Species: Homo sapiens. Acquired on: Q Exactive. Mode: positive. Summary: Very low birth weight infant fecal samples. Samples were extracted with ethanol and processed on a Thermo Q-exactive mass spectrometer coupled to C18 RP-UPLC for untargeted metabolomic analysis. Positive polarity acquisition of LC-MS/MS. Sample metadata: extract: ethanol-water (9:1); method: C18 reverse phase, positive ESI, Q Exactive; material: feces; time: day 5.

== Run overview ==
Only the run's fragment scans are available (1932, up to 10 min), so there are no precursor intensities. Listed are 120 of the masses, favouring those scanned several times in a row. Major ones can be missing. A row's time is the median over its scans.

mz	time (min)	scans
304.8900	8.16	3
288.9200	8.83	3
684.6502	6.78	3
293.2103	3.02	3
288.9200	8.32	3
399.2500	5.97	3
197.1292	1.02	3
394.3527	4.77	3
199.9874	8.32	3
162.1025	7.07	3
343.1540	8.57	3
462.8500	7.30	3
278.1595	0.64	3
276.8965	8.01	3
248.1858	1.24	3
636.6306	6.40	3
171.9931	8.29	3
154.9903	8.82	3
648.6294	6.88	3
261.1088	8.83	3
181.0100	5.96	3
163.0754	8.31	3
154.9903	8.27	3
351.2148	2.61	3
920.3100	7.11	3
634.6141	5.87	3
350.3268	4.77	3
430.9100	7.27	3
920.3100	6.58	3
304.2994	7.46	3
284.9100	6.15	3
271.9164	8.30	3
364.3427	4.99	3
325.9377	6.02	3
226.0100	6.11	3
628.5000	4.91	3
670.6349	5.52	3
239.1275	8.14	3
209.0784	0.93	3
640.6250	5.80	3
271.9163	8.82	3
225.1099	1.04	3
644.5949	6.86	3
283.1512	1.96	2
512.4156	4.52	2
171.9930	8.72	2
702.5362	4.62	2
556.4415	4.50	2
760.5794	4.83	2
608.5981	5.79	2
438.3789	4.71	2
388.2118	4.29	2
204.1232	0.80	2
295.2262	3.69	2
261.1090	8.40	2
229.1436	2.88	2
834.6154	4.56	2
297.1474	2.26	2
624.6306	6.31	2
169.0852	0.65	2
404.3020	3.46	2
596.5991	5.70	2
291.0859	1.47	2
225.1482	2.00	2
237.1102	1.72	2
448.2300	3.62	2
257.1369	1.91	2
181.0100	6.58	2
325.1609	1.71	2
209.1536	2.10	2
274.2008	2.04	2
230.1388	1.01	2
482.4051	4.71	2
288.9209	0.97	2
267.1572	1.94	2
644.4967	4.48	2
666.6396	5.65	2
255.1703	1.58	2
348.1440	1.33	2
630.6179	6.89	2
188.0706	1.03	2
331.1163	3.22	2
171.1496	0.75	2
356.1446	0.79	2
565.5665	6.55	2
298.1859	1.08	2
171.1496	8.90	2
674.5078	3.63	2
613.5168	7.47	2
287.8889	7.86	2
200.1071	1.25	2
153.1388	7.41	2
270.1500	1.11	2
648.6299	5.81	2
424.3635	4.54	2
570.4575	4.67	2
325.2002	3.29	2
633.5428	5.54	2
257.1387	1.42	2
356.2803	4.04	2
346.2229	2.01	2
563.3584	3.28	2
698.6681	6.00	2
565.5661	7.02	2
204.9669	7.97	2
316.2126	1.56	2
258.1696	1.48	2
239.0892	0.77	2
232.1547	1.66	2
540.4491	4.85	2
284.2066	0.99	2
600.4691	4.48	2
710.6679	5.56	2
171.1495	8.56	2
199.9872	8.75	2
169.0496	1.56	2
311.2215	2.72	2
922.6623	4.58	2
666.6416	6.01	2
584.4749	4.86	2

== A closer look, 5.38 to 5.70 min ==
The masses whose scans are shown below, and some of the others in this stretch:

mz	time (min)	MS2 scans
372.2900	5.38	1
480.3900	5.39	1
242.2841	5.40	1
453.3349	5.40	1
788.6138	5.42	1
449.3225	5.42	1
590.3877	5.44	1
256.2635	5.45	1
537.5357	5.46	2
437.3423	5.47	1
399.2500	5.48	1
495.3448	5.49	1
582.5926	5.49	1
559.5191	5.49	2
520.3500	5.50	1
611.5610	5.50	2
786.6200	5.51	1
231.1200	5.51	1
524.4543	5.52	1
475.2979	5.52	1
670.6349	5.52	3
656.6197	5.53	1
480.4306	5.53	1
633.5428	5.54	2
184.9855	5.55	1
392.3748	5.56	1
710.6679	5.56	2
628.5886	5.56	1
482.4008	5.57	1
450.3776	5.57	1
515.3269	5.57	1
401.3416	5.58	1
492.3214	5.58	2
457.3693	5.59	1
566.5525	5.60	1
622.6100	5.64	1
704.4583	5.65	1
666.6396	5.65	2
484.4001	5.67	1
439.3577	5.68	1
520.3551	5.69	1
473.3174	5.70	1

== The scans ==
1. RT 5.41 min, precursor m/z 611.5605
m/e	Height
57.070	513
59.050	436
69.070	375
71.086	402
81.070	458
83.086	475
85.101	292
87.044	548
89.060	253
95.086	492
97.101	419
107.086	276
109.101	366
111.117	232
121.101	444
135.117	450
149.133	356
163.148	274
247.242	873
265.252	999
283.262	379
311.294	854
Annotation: Tentative composition C38H75O5+. Another ion of the same compound would help confirm this.
Fragment ions:
  311.294 C20H39O2+
  283.262 C18H35O2+
  265.252 C18H33O+
  247.242 C18H31+
  163.148 C12H19+
  149.133 C11H17+
  135.117 C10H15+
  121.101 C9H13+
  111.117 C8H15+
  109.101 C8H13+
  107.086 C8H11+
  97.101 C7H13+
  95.086 C7H11+
  87.044 C4H7O2+
  85.101 C6H13+
  83.086 C6H11+
  81.070 C6H9+
  71.086 C5H11+
  69.070 C5H9+
  59.050 C3H7O+
  57.070 C4H9+

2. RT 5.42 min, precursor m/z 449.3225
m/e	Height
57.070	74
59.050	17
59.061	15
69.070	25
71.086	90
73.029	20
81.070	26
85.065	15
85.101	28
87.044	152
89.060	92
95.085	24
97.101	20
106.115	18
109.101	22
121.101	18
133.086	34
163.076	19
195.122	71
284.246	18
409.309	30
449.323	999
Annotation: Likely formula C25H46O5 ([M+Na]+, ion C25H46NaO5+). A better scan would help confirm this.
Fragment ions:
  449.323 C25H46NaO5+ (precursor)
  195.122 C8H19O5+
  163.076 C10H11O2+
  121.101 C9H13+
  109.101 C8H13+
  97.101 C7H13+
  95.085 C7H11+
  87.044 C4H7O2+
  85.101 C6H13+
  85.065 C5H9O+
  81.070 C6H9+
  73.029 C3H5O2+
  71.086 C5H11+
  69.070 C5H9+
  59.050 C3H7O+
  57.070 C4H9+

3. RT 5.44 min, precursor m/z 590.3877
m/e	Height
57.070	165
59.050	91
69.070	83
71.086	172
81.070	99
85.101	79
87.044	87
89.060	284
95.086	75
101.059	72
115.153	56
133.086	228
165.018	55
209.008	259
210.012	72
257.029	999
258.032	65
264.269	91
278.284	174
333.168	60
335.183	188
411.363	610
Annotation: Low-mass fragments fit 95.086 C7H11+, 89.060 C4H9O2+, 87.044 C4H7O2+, 85.101 C6H13+, 81.070 C6H9+, 71.086 C5H11+, 69.070 C5H9+, 59.050 C3H7O+, 57.070 C4H9+. Formula: undetermined. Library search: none.

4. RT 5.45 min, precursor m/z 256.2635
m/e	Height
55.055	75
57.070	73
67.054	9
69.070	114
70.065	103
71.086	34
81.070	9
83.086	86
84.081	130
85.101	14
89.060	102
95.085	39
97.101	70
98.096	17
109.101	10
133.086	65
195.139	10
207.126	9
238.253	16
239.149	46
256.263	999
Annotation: Likely formula C16H33NO ([M+H]+, ion C16H34NO+).
Fragment ions:
  256.263 C16H34NO+ (precursor)
  238.253 C16H32N+
  109.101 C8H13+
  98.096 C6H12N+
  97.101 C7H13+
  95.085 C7H11+
  85.101 C6H13+
  84.081 C5H10N+
  83.086 C6H11+
  81.070 C6H9+
  71.086 C5H11+
  70.065 C4H8N+
  69.070 C5H9+
  67.054 C5H7+
  57.070 C4H9+
  55.055 C4H7+

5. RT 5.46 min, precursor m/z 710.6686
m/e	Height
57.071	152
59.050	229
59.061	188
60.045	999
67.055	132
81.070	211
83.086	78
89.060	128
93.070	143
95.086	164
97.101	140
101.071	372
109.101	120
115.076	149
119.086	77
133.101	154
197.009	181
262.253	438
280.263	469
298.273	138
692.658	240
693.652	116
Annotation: Likely formula C44H87NO5 ([M+H]+, ion C44H88NO5+).
Fragment ions:
  692.658 C44H86NO4+
  298.273 C18H36NO2+
  280.263 C18H34NO+
  262.253 C18H32N+
  133.101 C10H13+
  119.086 C9H11+
  115.076 C6H11O2+
  109.101 C8H13+
  97.101 C7H13+
  95.086 C7H11+
  93.070 C7H9+
  83.086 C6H11+
  81.070 C6H9+
  67.055 C5H7+
  60.045 C2H6NO+
  59.050 C3H7O+
  57.071 C4H9+

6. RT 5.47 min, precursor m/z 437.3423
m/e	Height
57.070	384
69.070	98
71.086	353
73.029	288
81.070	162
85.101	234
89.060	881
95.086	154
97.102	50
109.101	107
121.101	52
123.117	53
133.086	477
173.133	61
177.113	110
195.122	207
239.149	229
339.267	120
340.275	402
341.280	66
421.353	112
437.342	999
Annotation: Tentative composition C30H45O2+. Another ion of the same compound would help confirm this.
Fragment ions:
  437.342 C30H45O2+ (precursor)
  340.275 C24H36O+•
  339.267 C24H35O+
  173.133 C13H17+
  123.117 C9H15+
  121.101 C9H13+
  109.101 C8H13+
  97.102 C7H13+
  95.086 C7H11+
  85.101 C6H13+
  81.070 C6H9+
  73.029 C3H5O2+
  71.086 C5H11+
  69.070 C5H9+
  57.070 C4H9+

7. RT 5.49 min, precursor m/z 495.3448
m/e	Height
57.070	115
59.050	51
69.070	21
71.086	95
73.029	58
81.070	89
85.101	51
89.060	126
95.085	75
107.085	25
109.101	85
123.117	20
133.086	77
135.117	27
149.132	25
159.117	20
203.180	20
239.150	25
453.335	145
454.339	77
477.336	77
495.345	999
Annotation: Likely formula C30H48O4 ([M+Na]+, ion C30H48NaO4+).
Fragment ions:
  495.345 C30H48NaO4+ (precursor)
  477.336 C30H46NaO3+
  454.339 C28H47NaO3+•
  453.335 C28H46NaO3+
  203.180 C15H23+
  159.117 C12H15+
  149.132 C11H17+
  135.117 C10H15+
  123.117 C9H15+
  109.101 C8H13+
  107.085 C8H11+
  95.085 C7H11+
  85.101 C6H13+
  81.070 C6H9+
  73.029 C3H5O2+
  71.086 C5H11+
  69.070 C5H9+
  59.050 C3H7O+
  57.070 C4H9+
Chance of each structure for C30H48O4 [M+Na]+:
  CC(=O)Oc1cccc(CC=C(C)CCCC(C)CCCC(C)CCCC(C)C)c1OC(C)=O 8%
  CC(=O)Oc1ccc(CC=C(C)CCCC(C)CCCC(C)CCCC(C)C)cc1OC(C)=O 6%
  CC(=O)Oc1ccc(OC(C)=O)c(CC=C(C)CCCC(C)CCCC(C)CCCC(C)C)c1 5%
  other 81%

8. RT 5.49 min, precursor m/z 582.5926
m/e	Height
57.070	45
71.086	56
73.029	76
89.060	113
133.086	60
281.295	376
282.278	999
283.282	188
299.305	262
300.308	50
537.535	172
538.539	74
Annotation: Likely formula C36H72N2O2 ([M+NH4]+, ion C36H76N3O2+).
Fragment ions:
  537.535 C34H69N2O2+
  299.305 C18H39N2O+
  282.278 C18H36NO+
  281.295 C18H37N2+
  73.029 C3H5O2+
  71.086 C5H11+
  57.070 C4H9+
Chance of each structure for C36H72N2O2 [M+NH4]+:
  N-[2-(hexadecanoylamino)ethyl]octadecanamide, CCCCCCCCCCCCCCCCCC(=O)NCCNC(=O)CCCCCCCCCCCCCCC 62%
  other 38%

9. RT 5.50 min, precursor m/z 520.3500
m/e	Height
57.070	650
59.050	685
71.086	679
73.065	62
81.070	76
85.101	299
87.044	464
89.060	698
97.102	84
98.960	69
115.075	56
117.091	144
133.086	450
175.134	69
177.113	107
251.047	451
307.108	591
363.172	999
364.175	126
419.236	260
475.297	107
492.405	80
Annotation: Likely formula C30H47O4P ([M+NH4]+, ion C30H51NO4P+).
Fragment ions:
  475.297 C28H44O4P+
  419.236 C24H36O4P+
  363.172 C20H28O4P+
  307.108 C16H20O4P+
  251.047 C12H12O4P+
  97.102 C7H13+
  85.101 C6H13+
  81.070 C6H9+
  73.065 C4H9O+
  71.086 C5H11+
  59.050 C3H7O+
  57.070 C4H9+
Chance of each structure for C30H47O4P [M+NH4]+:
  bis(2,4-ditert-butylphenyl) ethyl phosphate, CCOP(=O)(Oc1ccc(C(C)(C)C)cc1C(C)(C)C)Oc1ccc(C(C)(C)C)cc1C(C)(C)C 45%
  other 55%

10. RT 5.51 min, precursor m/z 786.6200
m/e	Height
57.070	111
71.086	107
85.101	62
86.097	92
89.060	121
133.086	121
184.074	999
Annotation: Low-mass fragments fit 89.060 C4H9O2+, 86.097 C5H12N+, 85.101 C6H13+, 71.086 C5H11+, 57.070 C4H9+. Formula: undetermined. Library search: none.

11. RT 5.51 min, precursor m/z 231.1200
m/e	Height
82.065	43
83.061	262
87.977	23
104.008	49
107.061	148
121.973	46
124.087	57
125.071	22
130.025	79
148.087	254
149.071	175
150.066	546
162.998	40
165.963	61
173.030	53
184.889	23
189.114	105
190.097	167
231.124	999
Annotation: Low-mass fragments fit 83.061 C4H7N2+, 82.065 C5H8N+. Formula: undetermined. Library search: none.

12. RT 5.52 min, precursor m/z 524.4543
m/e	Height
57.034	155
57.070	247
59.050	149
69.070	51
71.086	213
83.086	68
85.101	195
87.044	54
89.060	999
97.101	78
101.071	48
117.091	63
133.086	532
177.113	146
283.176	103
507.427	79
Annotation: Tentatively CCCCCCCCCCCCCCCCOCCOCCOCCOCCOCCOCCO or a related isomer (C28H58O7, [M+NH4]+). Likely class: Organooxygen compounds.
Fragment ions:
  507.427 C28H59O7+
  283.176 C12H27O7+
  117.091 C6H13O2+
  97.101 C7H13+
  87.044 C4H7O2+
  85.101 C6H13+
  83.086 C6H11+
  71.086 C5H11+
  69.070 C5H9+
  59.050 C3H7O+
  57.070 C4H9+
  57.034 C3H5O+

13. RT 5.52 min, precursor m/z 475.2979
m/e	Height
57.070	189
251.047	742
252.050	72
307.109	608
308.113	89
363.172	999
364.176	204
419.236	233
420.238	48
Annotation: Likely formula C28H43O4P ([M+H]+, ion C28H44O4P+). Likely class: Organic phosphoric acids and derivatives.
Fragment ions:
  419.236 C24H36O4P+
  363.172 C20H28O4P+
  307.109 C16H20O4P+
  251.047 C12H12O4P+
  57.070 C4H9+

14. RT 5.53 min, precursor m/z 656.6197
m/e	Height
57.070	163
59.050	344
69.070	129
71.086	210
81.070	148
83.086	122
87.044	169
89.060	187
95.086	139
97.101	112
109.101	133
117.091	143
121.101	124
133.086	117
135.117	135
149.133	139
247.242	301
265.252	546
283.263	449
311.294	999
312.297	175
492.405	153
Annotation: Tentative composition C40H82NO5+. A better scan would help confirm this.
Fragment ions:
  311.294 C20H39O2+
  283.263 C18H35O2+
  265.252 C18H33O+
  247.242 C18H31+
  149.133 C11H17+
  135.117 C10H15+
  121.101 C9H13+
  117.091 C6H13O2+
  109.101 C8H13+
  97.101 C7H13+
  95.086 C7H11+
  87.044 C4H7O2+
  83.086 C6H11+
  81.070 C6H9+
  71.086 C5H11+
  69.070 C5H9+
  59.050 C3H7O+
  57.070 C4H9+

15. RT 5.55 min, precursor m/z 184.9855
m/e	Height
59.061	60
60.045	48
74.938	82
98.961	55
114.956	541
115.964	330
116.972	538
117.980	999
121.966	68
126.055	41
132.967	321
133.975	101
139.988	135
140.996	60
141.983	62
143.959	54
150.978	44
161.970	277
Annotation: Reads as inorganic or metal-containing ion.

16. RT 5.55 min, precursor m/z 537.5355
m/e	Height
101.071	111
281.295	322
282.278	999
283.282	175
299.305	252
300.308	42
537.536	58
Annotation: Tentatively N-[2-(hexadecanoylamino)ethyl]hexadecanamide, CCCCCCCCCCCCCCCC(=O)NCCNC(=O)CCCCCCCCCCCCCCC or a related isomer (C34H68N2O2, [M+H]+). Likely class: Fatty Acyls.
Fragment ions:
  537.536 C34H69N2O2+ (precursor)
  299.305 C18H39N2O+
  282.278 C18H36NO+
  281.295 C18H37N2+
  101.071 C4H9N2O+

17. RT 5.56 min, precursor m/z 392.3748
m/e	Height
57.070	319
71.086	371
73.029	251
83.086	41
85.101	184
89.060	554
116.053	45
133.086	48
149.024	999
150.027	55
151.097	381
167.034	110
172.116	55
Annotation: Ion formula C22H50NO4+; adduct and structure open.
Fragment ions:
  151.097 C6H15O4+
  85.101 C6H13+
  83.086 C6H11+
  73.029 C3H5O2+
  71.086 C5H11+
  57.070 C4H9+

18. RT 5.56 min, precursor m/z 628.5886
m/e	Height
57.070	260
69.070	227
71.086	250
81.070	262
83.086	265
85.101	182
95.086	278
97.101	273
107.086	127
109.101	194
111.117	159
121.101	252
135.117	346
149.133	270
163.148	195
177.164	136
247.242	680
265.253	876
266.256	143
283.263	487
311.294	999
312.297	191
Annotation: Likely formula C38H74O5 ([M+NH4]+, ion C38H78NO5+).
Fragment ions:
  311.294 C20H39O2+
  283.263 C18H35O2+
  265.253 C18H33O+
  247.242 C18H31+
  177.164 C13H21+
  163.148 C12H19+
  149.133 C11H17+
  135.117 C10H15+
  121.101 C9H13+
  111.117 C8H15+
  109.101 C8H13+
  107.086 C8H11+
  97.101 C7H13+
  95.086 C7H11+
  85.101 C6H13+
  83.086 C6H11+
  81.070 C6H9+
  71.086 C5H11+
  69.070 C5H9+
  57.070 C4H9+
Chance of each structure for C38H74O5 [M+NH4]+:
  (18-ethoxy-18-oxooctadecan-7-yl) 12-hydroxyoctadecanoate, CCCCCCC(O)CCCCCCCCCCC(=O)OC(CCCCCC)CCCCCCCCCCC(=O)OCC 11%
  other 89%

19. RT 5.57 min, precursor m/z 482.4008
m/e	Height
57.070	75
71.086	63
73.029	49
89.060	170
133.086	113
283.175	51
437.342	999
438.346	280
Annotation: Losses from the precursor: C2H7N to 437.342. Low-mass fragments fit 89.060 C4H9O2+, 71.086 C5H11+, 57.070 C4H9+. Formula: undetermined. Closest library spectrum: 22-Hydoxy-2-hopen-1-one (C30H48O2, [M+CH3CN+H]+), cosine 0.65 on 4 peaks; too weak to name it.

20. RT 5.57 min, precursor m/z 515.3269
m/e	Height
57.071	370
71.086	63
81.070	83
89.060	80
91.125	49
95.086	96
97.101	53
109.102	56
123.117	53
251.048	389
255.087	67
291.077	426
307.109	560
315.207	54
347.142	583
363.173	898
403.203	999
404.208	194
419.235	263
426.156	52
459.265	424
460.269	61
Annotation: Likely formula C31H47O4P ([M+H]+, ion C31H48O4P+).
Fragment ions:
  459.265 C27H40O4P+
  419.235 C24H36O4P+
  403.203 C23H32O4P+
  363.173 C20H28O4P+
  347.142 C19H24O4P+
  315.207 C17H32O3P+
  307.109 C16H20O4P+
  291.077 C15H16O4P+
  123.117 C9H15+
  109.102 C8H13+
  97.101 C7H13+
  95.086 C7H11+
  81.070 C6H9+
  71.086 C5H11+
  57.071 C4H9+
Chance of each structure for C31H47O4P [M+H]+:
  C=C(C)OP(=O)(Oc1ccc(C(C)(C)C)cc1C(C)(C)C)Oc1ccc(C(C)(C)C)cc1C(C)(C)C (in silico) 15%
  CC=COP(=O)(Oc1ccc(C(C)(C)C)cc1C(C)(C)C)Oc1ccc(C(C)(C)C)cc1C(C)(C)C (in silico) 3%
  other 82%

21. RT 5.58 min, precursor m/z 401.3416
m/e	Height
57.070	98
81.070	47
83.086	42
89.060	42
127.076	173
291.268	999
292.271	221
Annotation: Tentative composition C27H45O2+.
Fragment ions:
  291.268 C20H35O+
  127.076 C7H11O2+
  83.086 C6H11+
  81.070 C6H9+
  57.070 C4H9+

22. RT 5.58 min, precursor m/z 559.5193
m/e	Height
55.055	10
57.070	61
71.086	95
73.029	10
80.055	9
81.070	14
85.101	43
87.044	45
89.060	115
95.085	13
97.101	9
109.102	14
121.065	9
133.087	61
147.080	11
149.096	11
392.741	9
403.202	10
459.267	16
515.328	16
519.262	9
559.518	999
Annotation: Tentatively N-[2-(hexadecanoylamino)ethyl]hexadecanamide, CCCCCCCCCCCCCCCC(=O)NCCNC(=O)CCCCCCCCCCCCCCC or a related isomer (C34H68N2O2, [M+Na]+). Another ion of the same compound would help confirm this.
Fragment ions:
  559.518 C34H68N2NaO2+ (precursor)
  149.096 C10H13O+
  147.080 C10H11O+
  121.065 C8H9O+
  109.102 C8H13+
  97.101 C7H13+
  95.085 C7H11+
  87.044 C4H7O2+
  85.101 C6H13+
  81.070 C6H9+
  73.029 C3H5O2+
  71.086 C5H11+
  57.070 C4H9+
  55.055 C4H7+

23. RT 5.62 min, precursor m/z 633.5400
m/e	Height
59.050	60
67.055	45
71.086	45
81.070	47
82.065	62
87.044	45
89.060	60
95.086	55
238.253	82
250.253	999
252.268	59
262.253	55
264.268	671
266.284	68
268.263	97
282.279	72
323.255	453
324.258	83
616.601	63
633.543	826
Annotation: Comes out with scan 18, and together they fit one molecule, C38H74O5, as [M+NH4]+ there and [M+Na]+ here. The ion is then C38H74NaO5+.

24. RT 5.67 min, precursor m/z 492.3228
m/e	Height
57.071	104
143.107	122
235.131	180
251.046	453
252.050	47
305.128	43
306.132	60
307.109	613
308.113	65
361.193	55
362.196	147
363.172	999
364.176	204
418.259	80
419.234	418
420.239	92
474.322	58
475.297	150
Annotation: Elutes with scan 13, and the two masses fit one molecule, C28H43O4P, as [M+H]+ there and [M+NH4]+ here. [M+NH4]+ of C28H43O4P; best candidate, uncertain: bis(2,4-ditert-butylphenyl) hydrogen phosphate, CC(C)(C)c1ccc(OP(=O)(O)Oc2ccc(C(C)(C)C)cc2C(C)(C)C)c(C(C)(C)C)c1. Likely class: Organic phosphoric acids and derivatives.
Fragment ions:
  475.297 C28H44O4P+
  419.234 C24H36O4P+
  363.172 C20H28O4P+
  361.193 C21H30O3P+
  307.109 C16H20O4P+
  305.128 C17H22O3P+
  251.046 C12H12O4P+
  57.071 C4H9+
Chance of each structure for C28H43O4P [M+NH4]+:
  bis(2,4-ditert-butylphenyl) hydrogen phosphate, CC(C)(C)c1ccc(OP(=O)(O)Oc2ccc(C(C)(C)C)cc2C(C)(C)C)c(C(C)(C)C)c1 62%
  bis(2,6-ditert-butylphenyl) hydrogen phosphate, CC(C)(C)c1cccc(C(C)(C)C)c1OP(=O)(O)Oc1c(C(C)(C)C)cccc1C(C)(C)C 4%
  bis(3,5-ditert-butylphenyl) hydrogen phosphate, CC(C)(C)c1cc(OP(=O)(O)Oc2cc(C(C)(C)C)cc(C(C)(C)C)c2)cc(C(C)(C)C)c1 3%
  other 31%

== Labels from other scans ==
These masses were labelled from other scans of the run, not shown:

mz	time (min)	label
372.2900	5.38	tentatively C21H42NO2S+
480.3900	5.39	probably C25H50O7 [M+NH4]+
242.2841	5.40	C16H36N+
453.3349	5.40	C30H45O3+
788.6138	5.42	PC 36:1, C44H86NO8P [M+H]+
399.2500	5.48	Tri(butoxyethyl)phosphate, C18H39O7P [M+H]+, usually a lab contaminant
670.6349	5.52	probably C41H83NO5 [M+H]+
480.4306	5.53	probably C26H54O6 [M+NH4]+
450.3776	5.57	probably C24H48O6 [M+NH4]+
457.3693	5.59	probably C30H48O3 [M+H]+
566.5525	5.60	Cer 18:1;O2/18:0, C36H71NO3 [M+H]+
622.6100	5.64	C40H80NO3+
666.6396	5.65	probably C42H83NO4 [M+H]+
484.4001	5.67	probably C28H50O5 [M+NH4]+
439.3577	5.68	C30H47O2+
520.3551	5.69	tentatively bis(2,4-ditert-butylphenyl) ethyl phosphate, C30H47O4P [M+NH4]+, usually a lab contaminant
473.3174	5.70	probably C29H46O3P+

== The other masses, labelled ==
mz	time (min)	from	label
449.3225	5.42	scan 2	probably C25H46O5 [M+Na]+
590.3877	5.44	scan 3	unknown
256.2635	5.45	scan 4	probably C16H33NO [M+H]+
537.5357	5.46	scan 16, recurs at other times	tentatively N-[2-(hexadecanoylamino)ethyl]hexadecanamide or an isomer, C34H68N2O2 [M+H]+, usually a lab contaminant (perhaps background, or a peak's tail)
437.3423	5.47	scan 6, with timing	probably [M+H-2H2O]+ of the molecule that gives 495.3448 (C30H48O4)
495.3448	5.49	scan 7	probably C30H48O4 [M+Na]+
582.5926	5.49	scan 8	probably C36H72N2O2 [M+NH4]+
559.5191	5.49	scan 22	tentatively N-[2-(hexadecanoylamino)ethyl]hexadecanamide or an isomer, C34H68N2O2 [M+Na]+, usually a lab contaminant
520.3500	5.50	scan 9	probably C30H47O4P [M+NH4]+
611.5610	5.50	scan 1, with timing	probably [M+H]+ of the molecule that gives 628.5886 (C38H74O5)
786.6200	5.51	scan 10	unknown
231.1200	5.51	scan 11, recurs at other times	unknown (perhaps background, or a peak's tail)
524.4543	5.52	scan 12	tentatively CCCCCCCCCCCCCCCCOCCOCCOCCOCCOCCOCCO or an isomer, C28H58O7 [M+NH4]+, usually a lab contaminant
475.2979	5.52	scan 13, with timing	probably [M+H]+ of the molecule that gives 492.3214 (C28H43O4P), usually a lab contaminant
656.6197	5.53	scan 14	tentatively C40H82NO5+
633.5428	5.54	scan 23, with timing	probably [M+Na]+ of the molecule that gives 628.5886 (C38H74O5)
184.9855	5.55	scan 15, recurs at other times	probably an inorganic or metal-containing ion (perhaps background, or a peak's tail)
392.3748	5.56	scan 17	C22H50NO4+
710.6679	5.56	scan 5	probably C44H87NO5 [M+H]+
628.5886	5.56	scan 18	probably C38H74O5 [M+NH4]+
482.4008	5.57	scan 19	unknown
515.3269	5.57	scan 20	probably C31H47O4P [M+H]+
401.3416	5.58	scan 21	tentatively C27H45O2+
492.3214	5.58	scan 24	tentatively bis(2,4-ditert-butylphenyl) hydrogen phosphate, C28H43O4P [M+NH4]+, usually a lab contaminant
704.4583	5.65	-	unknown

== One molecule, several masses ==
- At 5.49 min, 2 masses probably come from one molecule, C30H48O4: 495.3448 [M+Na]+ and 437.3423 [M+H-2H2O]+.
- At 5.56 min, 3 masses probably come from one molecule, C38H74O5: 628.5886 [M+NH4]+, 611.5610 [M+H]+ and 633.5428 [M+Na]+.
- At 5.58 min, 2 masses probably come from one molecule, tentatively bis(2,4-ditert-butylphenyl) hydrogen phosphate (C28H43O4P), usually a lab contaminant: 492.3214 [M+NH4]+ and 475.2979 [M+H]+.